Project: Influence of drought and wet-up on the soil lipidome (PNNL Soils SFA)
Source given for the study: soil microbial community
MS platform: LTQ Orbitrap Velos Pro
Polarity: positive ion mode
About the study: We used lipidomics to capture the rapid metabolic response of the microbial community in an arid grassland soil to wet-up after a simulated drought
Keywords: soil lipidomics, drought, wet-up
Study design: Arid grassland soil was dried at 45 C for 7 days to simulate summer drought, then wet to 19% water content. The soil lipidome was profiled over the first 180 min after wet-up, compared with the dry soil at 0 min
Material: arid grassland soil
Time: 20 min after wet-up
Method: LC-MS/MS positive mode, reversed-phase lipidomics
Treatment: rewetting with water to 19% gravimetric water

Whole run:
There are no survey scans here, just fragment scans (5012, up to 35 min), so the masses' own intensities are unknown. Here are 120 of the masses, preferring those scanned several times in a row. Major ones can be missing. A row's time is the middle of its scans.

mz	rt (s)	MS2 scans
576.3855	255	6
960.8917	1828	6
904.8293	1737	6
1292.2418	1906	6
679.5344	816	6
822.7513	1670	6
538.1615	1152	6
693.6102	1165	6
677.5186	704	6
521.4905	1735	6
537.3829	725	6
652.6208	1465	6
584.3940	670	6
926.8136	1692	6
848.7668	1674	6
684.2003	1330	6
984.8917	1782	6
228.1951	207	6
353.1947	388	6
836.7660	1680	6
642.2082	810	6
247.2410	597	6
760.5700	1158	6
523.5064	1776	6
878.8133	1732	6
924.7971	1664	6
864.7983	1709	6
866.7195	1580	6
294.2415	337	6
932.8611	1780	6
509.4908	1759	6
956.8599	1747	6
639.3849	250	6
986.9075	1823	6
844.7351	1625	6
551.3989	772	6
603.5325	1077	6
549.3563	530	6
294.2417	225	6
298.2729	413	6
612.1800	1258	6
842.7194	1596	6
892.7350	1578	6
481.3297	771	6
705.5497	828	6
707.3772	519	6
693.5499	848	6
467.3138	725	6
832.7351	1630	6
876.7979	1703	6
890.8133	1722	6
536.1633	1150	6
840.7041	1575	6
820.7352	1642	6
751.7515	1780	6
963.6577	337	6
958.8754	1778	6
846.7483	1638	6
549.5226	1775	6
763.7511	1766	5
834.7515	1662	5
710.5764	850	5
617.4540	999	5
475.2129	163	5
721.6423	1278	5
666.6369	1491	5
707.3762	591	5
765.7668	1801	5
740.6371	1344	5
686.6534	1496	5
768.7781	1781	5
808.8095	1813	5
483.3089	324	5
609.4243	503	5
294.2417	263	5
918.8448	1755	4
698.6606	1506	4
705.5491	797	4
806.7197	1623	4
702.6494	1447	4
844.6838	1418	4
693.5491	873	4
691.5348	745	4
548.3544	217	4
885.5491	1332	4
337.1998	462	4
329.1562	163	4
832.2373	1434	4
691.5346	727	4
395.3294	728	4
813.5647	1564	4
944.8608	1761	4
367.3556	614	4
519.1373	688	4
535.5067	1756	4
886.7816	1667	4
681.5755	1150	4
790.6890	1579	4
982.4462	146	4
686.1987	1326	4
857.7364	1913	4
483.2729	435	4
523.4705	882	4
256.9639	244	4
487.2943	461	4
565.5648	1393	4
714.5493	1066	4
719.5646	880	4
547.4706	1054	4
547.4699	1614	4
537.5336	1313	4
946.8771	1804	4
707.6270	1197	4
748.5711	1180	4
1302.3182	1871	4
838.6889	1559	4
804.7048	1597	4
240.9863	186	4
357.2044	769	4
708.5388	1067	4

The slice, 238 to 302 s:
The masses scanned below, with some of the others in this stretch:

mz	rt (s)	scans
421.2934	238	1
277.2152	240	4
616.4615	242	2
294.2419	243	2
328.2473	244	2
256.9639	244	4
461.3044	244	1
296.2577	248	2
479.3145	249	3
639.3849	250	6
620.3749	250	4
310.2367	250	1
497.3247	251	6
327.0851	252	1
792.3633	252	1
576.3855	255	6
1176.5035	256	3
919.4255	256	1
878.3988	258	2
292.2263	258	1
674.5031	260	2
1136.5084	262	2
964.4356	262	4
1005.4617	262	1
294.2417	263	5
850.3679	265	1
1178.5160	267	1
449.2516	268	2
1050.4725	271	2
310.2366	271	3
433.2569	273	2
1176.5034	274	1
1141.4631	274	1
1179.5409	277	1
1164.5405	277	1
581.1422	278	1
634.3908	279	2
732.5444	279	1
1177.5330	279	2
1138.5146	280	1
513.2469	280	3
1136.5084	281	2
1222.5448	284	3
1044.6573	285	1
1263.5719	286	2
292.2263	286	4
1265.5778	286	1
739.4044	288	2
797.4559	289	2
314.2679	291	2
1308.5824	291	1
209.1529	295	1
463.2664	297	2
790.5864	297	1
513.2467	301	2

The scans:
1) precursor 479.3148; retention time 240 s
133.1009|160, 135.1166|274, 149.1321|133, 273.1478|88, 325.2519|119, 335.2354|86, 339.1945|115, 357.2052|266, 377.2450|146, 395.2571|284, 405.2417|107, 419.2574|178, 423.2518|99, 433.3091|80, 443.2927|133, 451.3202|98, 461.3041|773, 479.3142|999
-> Best ion formula, uncertain: C31H43O4+. This ion alone may not settle the call.
Peaks: 479.3142 C31H43O4+ (precursor) | 461.3041 C31H41O3+ | 451.3202 C30H43O3+ | 443.2927 C31H39O2+ | 433.3091 C30H41O2+ | 423.2518 C27H35O4+ | 419.2574 C28H35O3+ | 405.2417 C27H33O3+ | 395.2571 C26H35O3+ | 377.2450 C26H33O2+ | 357.2052 C22H29O4+ | 339.1945 C22H27O3+ | 335.2354 C24H31O+ | 325.2519 C23H33O+ | 273.1478 C17H21O3+ | 149.1321 C11H17+ | 135.1166 C10H15+ | 133.1009 C10H13+

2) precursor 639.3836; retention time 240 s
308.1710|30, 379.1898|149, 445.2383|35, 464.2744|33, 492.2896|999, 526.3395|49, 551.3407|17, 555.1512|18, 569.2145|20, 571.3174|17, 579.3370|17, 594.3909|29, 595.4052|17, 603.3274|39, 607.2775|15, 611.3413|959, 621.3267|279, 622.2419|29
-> Best ion formula, uncertain: C34H51N6O6+. A better scan would help confirm this. Much of the strong signal is not assigned to this ion.

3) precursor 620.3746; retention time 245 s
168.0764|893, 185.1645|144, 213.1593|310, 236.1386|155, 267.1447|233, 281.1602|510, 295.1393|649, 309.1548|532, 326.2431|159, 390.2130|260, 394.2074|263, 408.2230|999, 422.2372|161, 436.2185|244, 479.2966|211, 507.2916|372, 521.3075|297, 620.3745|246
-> Unknown.

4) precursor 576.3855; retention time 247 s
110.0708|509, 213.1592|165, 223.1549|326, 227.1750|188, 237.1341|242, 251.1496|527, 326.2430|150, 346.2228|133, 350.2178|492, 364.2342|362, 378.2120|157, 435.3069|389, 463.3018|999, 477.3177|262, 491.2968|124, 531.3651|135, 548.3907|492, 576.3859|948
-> Likely formula C29H49N7O5 ([M+H]+, ion C29H50N7O5+).
Peaks: 576.3859 C29H50N7O5+ (precursor) | 548.3907 C28H50N7O4+ | 531.3651 C28H47N6O4+ | 491.2968 C24H39N6O5+ | 477.3177 C24H41N6O4+ | 463.3018 C23H39N6O4+ | 378.2120 C18H28N5O4+ | 364.2342 C18H30N5O3+ | 350.2178 C17H28N5O3+ | 346.2228 C18H28N5O2+ | 326.2430 C17H32N3O3+ | 251.1496 C12H19N4O2+ | 237.1341 C11H17N4O2+ | 227.1750 C12H23N2O2+ | 223.1549 C11H19N4O+ | 213.1592 C11H21N2O2+ | 110.0708 C5H8N3+

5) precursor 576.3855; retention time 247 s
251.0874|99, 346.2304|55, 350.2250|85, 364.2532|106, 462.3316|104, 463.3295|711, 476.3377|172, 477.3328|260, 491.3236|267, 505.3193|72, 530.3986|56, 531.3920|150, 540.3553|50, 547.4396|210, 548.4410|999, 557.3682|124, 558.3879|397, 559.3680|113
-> Best ion formula, uncertain: C29H50N7O5+. A better scan would help confirm this.

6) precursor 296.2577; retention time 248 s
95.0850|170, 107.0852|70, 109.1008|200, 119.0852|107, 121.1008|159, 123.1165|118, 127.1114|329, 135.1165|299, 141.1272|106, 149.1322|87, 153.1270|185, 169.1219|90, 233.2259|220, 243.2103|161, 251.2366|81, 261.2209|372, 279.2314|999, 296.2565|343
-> Composition C18H34NO2+; not identified further.
Peaks: 296.2565 C18H34NO2+ (precursor) | 279.2314 C18H31O2+ | 261.2209 C18H29O+ | 251.2366 C17H31O+ | 243.2103 C18H27+ | 233.2259 C17H29+ | 169.1219 C10H17O2+ | 153.1270 C10H17O+ | 149.1322 C11H17+ | 141.1272 C9H17O+ | 135.1165 C10H15+ | 127.1114 C8H15O+ | 123.1165 C9H15+ | 121.1008 C9H13+ | 119.0852 C9H11+ | 109.1008 C8H13+ | 107.0852 C8H11+ | 95.0850 C7H11+

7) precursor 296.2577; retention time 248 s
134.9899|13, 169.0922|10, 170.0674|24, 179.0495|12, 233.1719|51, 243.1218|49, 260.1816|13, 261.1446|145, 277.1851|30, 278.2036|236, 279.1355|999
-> Best ion formula, uncertain: C18H34NO2+. Much of the strong signal is not assigned to this ion.

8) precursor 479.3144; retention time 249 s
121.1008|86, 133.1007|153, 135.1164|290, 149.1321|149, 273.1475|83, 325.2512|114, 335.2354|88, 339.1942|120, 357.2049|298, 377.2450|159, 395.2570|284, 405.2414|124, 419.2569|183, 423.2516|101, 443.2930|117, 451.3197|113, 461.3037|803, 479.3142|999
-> Composition C31H43O4+; not identified further. This ion alone may not settle the call.
Peaks: 479.3142 C31H43O4+ (precursor) | 461.3037 C31H41O3+ | 451.3197 C30H43O3+ | 443.2930 C31H39O2+ | 423.2516 C27H35O4+ | 419.2569 C28H35O3+ | 405.2414 C27H33O3+ | 395.2570 C26H35O3+ | 377.2450 C26H33O2+ | 357.2049 C22H29O4+ | 339.1942 C22H27O3+ | 335.2354 C24H31O+ | 325.2512 C23H33O+ | 273.1475 C17H21O3+ | 149.1321 C11H17+ | 135.1164 C10H15+ | 133.1007 C10H13+ | 121.1008 C9H13+

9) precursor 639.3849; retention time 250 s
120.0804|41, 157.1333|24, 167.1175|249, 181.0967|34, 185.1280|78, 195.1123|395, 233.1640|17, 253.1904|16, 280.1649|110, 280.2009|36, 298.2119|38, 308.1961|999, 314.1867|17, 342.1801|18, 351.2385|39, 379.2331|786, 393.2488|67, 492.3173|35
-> Best ion formula, uncertain: C34H51N6O6+.
Peaks: 393.2488 C20H33N4O4+ | 379.2331 C19H31N4O4+ | 308.1961 C16H26N3O3+ | 280.1649 C14H22N3O3+ | 195.1123 C10H15N2O2+ | 185.1280 C9H17N2O2+ | 167.1175 C9H15N2O+ | 120.0804 C8H10N+

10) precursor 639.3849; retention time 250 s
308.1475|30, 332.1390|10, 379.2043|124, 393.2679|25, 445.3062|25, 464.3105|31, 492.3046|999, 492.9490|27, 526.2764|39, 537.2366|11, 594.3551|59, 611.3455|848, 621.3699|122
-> Best ion formula, uncertain: C34H51N6O6+. A better scan would help confirm this.

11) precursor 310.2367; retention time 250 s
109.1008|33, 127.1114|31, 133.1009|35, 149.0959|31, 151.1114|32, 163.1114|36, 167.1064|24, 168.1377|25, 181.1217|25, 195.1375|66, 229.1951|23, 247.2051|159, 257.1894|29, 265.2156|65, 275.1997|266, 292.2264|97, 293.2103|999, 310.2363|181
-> Composition C18H32NO3+; not identified further.
Peaks: 310.2363 C18H32NO3+ (precursor) | 293.2103 C18H29O3+ | 292.2264 C18H30NO2+ | 275.1997 C18H27O2+ | 265.2156 C17H29O2+ | 247.2051 C17H27O+ | 195.1375 C12H19O2+

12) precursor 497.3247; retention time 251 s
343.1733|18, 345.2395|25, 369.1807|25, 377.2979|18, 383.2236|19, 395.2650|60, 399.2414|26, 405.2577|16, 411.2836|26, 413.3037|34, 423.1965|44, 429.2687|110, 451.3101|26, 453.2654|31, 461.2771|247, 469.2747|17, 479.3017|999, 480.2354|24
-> Composition C31H45O5+; not identified further. A better scan would help confirm this. Much of the strong signal is not assigned to this ion.

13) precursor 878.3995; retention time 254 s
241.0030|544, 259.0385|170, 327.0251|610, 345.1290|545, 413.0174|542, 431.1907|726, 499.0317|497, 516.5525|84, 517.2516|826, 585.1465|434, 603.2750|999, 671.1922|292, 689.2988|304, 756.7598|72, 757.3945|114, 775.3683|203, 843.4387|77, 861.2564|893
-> Best ion formula, uncertain: C40H64NO20+. This ion alone may not settle the call.

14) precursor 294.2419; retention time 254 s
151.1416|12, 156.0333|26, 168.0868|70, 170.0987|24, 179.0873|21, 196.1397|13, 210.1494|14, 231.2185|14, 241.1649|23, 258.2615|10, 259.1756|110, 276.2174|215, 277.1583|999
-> Composition C18H32NO2+; not identified further. A better scan would help confirm this. Much of the strong signal is not assigned to this ion.

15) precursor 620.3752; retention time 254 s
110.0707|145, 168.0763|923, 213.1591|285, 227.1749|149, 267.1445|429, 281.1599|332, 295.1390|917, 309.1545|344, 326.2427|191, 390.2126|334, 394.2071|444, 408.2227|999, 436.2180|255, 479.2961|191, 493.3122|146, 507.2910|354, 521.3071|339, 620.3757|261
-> Fragments with one fitting formula: 168.0763 C7H10N3O2+, 110.0707 C5H8N3+.

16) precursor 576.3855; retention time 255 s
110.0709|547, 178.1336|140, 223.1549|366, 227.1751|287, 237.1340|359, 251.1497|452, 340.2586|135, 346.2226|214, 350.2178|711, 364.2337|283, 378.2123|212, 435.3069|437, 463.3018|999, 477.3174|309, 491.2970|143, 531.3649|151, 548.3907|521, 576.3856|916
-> Likely formula C29H49N7O5 ([M+H]+, ion C29H50N7O5+).
Peaks: 576.3856 C29H50N7O5+ (precursor) | 548.3907 C28H50N7O4+ | 531.3649 C28H47N6O4+ | 491.2970 C24H39N6O5+ | 477.3174 C24H41N6O4+ | 463.3018 C23H39N6O4+ | 435.3069 C22H39N6O3+ | 378.2123 C18H28N5O4+ | 364.2337 C18H30N5O3+ | 350.2178 C17H28N5O3+ | 346.2226 C18H28N5O2+ | 340.2586 C18H34N3O3+ | 251.1497 C12H19N4O2+ | 237.1340 C11H17N4O2+ | 227.1751 C12H23N2O2+ | 223.1549 C11H19N4O+ | 178.1336 C10H16N3+ | 110.0709 C5H8N3+

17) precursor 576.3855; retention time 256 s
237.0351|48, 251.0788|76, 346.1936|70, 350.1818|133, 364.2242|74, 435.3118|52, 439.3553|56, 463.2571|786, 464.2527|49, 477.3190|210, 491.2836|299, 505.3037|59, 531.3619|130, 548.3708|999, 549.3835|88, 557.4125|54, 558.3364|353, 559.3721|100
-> Best ion formula, uncertain: C29H50N7O5+. A better scan would help confirm this.

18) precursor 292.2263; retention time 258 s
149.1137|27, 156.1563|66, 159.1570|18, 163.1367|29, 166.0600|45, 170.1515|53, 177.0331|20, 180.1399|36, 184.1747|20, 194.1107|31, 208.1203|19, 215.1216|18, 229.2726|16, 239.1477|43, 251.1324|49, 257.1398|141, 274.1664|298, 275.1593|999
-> Best ion formula, uncertain: C18H30NO2+. Much of the strong signal is not assigned to this ion.

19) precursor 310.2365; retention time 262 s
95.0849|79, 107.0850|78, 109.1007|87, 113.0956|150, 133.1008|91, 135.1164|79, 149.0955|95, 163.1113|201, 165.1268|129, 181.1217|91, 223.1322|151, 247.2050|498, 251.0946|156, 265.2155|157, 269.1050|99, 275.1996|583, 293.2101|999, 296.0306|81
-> Composition C18H32NO3+; not identified further.
Peaks: 293.2101 C18H29O3+ | 275.1996 C18H27O2+ | 265.2155 C17H29O2+ | 247.2050 C17H27O+ | 223.1322 C13H19O3+ | 181.1217 C11H17O2+ | 165.1268 C11H17O+ | 163.1113 C11H15O+ | 149.0955 C10H13O+ | 135.1164 C10H15+ | 133.1008 C10H13+ | 113.0956 C7H13O+ | 109.1007 C8H13+ | 107.0850 C8H11+ | 95.0849 C7H11+

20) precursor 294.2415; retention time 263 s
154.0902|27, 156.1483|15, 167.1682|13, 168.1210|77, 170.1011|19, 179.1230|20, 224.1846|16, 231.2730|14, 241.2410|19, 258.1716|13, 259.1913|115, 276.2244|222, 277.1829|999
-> Composition C18H32NO2+; not identified further. A better scan would help confirm this. Much of the strong signal is not assigned to this ion.

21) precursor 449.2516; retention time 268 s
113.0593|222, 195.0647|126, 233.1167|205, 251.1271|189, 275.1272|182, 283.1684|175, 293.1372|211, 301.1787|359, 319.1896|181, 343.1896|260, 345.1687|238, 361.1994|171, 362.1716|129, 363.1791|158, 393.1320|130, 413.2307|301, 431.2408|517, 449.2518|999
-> Composition C25H37O7+; not identified further.
Peaks: 449.2518 C25H37O7+ (precursor) | 431.2408 C25H35O6+ | 413.2307 C25H33O5+ | 363.1791 C20H27O6+ | 362.1716 C20H26O6+• | 361.1994 C21H29O5+ | 345.1687 C20H25O5+ | 343.1896 C21H27O4+ | 319.1896 C19H27O4+ | 301.1787 C19H25O3+ | 293.1372 C16H21O5+ | 283.1684 C19H23O2+ | 275.1272 C16H19O4+ | 251.1271 C14H19O4+ | 233.1167 C14H17O3+ | 195.0647 C10H11O4+ | 113.0593 C6H9O2+

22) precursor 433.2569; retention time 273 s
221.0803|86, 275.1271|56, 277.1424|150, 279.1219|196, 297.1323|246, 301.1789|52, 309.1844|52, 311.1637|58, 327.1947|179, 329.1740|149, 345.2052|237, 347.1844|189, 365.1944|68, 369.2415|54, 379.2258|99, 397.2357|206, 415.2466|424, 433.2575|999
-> Composition C25H37O6+; not identified further.
Peaks: 433.2575 C25H37O6+ (precursor) | 415.2466 C25H35O5+ | 397.2357 C25H33O4+ | 379.2258 C25H31O3+ | 369.2415 C24H33O3+ | 365.1944 C20H29O6+ | 347.1844 C20H27O5+ | 345.2052 C21H29O4+ | 329.1740 C20H25O4+ | 327.1947 C21H27O3+ | 301.1789 C19H25O3+ | 297.1323 C15H21O6+ | 279.1219 C15H19O5+ | 277.1424 C16H21O4+ | 275.1271 C16H19O4+ | 221.0803 C12H13O4+

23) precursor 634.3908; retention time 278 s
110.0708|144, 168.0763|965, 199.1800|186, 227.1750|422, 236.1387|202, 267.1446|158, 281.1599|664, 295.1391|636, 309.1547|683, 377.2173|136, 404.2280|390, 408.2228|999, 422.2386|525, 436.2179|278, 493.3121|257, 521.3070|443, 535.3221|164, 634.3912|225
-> Likely formula C31H51N7O7 ([M+H]+, ion C31H52N7O7+).
Peaks: 634.3912 C31H52N7O7+ (precursor) | 535.3221 C26H43N6O6+ | 521.3070 C25H41N6O6+ | 436.2179 C20H30N5O6+ | 422.2386 C20H32N5O5+ | 408.2228 C19H30N5O5+ | 404.2280 C20H30N5O4+ | 377.2173 C19H29N4O4+ | 309.1547 C14H21N4O4+ | 295.1391 C13H19N4O4+ | 281.1599 C13H21N4O3+ | 267.1446 C12H19N4O3+ | 236.1387 C12H18N3O2+ | 227.1750 C12H23N2O2+ | 199.1800 C11H23N2O+ | 168.0763 C7H10N3O2+ | 110.0708 C5H8N3+

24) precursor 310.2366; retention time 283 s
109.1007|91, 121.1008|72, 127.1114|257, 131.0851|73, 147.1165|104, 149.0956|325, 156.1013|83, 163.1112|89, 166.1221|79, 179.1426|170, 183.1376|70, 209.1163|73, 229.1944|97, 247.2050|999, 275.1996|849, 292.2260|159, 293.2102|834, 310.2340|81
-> Composition C18H32NO3+; not identified further.
Peaks: 310.2340 C18H32NO3+ (precursor) | 293.2102 C18H29O3+ | 292.2260 C18H30NO2+ | 275.1996 C18H27O2+ | 247.2050 C17H27O+ | 229.1944 C17H25+ | 209.1163 C12H17O3+ | 183.1376 C11H19O2+ | 179.1426 C12H19O+ | 166.1221 C10H16NO+ | 163.1112 C11H15O+ | 156.1013 C8H14NO2+ | 149.0956 C10H13O+ | 147.1165 C11H15+ | 131.0851 C10H11+ | 127.1114 C8H15O+ | 121.1008 C9H13+ | 109.1007 C8H13+

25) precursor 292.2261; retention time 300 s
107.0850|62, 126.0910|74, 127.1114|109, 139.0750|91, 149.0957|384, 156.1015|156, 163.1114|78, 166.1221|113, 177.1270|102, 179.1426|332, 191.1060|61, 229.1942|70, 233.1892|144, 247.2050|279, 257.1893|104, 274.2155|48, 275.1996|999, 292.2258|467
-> Composition C18H30NO2+; not identified further.
Peaks: 292.2258 C18H30NO2+ (precursor) | 275.1996 C18H27O2+ | 274.2155 C18H28NO+ | 257.1893 C18H25O+ | 247.2050 C17H27O+ | 233.1892 C16H25O+ | 229.1942 C17H25+ | 191.1060 C12H15O2+ | 179.1426 C12H19O+ | 177.1270 C12H17O+ | 166.1221 C10H16NO+ | 163.1114 C11H15O+ | 156.1015 C8H14NO2+ | 149.0957 C10H13O+ | 139.0750 C8H11O2+ | 127.1114 C8H15O+ | 126.0910 C7H12NO+ | 107.0850 C8H11+

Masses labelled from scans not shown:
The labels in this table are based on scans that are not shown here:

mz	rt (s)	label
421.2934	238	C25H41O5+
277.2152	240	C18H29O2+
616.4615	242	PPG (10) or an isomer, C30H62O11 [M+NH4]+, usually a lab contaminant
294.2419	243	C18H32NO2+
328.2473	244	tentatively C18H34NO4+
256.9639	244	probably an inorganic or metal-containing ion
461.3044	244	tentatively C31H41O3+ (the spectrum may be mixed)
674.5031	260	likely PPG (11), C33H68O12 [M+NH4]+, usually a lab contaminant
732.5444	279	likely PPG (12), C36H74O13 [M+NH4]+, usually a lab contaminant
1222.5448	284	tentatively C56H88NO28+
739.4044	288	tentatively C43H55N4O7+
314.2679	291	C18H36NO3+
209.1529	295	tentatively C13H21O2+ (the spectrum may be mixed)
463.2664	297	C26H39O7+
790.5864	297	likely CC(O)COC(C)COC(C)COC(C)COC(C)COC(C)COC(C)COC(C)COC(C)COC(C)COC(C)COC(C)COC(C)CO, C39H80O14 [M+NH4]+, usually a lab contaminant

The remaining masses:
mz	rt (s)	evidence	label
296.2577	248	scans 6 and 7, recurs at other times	C18H34NO2+ (perhaps background, or a peak's tail)
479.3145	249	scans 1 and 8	tentatively C31H43O4+
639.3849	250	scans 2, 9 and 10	tentatively C34H51N6O6+ (the spectrum may be mixed)
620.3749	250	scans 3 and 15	no label
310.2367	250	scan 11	C18H32NO3+
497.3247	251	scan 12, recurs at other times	probably C31H45O5+ (the spectrum may be mixed) (perhaps background, or a peak's tail)
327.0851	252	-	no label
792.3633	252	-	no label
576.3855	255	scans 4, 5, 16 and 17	probably C29H49N7O5 [M+H]+
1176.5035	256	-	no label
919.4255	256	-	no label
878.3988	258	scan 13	tentatively C40H64NO20+
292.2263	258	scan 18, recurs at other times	tentatively C18H30NO2+ (the spectrum may be mixed) (perhaps background, or a peak's tail)
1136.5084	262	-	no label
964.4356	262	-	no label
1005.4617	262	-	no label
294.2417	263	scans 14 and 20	probably C18H32NO2+ (the spectrum may be mixed)
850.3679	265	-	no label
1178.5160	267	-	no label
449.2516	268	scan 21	C25H37O7+
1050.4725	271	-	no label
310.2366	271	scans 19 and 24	C18H32NO3+
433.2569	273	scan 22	C25H37O6+
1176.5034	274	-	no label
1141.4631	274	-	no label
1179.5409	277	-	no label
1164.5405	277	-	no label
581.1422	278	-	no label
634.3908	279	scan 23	probably C31H51N7O7 [M+H]+
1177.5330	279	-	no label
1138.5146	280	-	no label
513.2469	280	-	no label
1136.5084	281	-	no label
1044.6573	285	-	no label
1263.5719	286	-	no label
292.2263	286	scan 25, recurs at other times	C18H30NO2+ (perhaps background, or a peak's tail)
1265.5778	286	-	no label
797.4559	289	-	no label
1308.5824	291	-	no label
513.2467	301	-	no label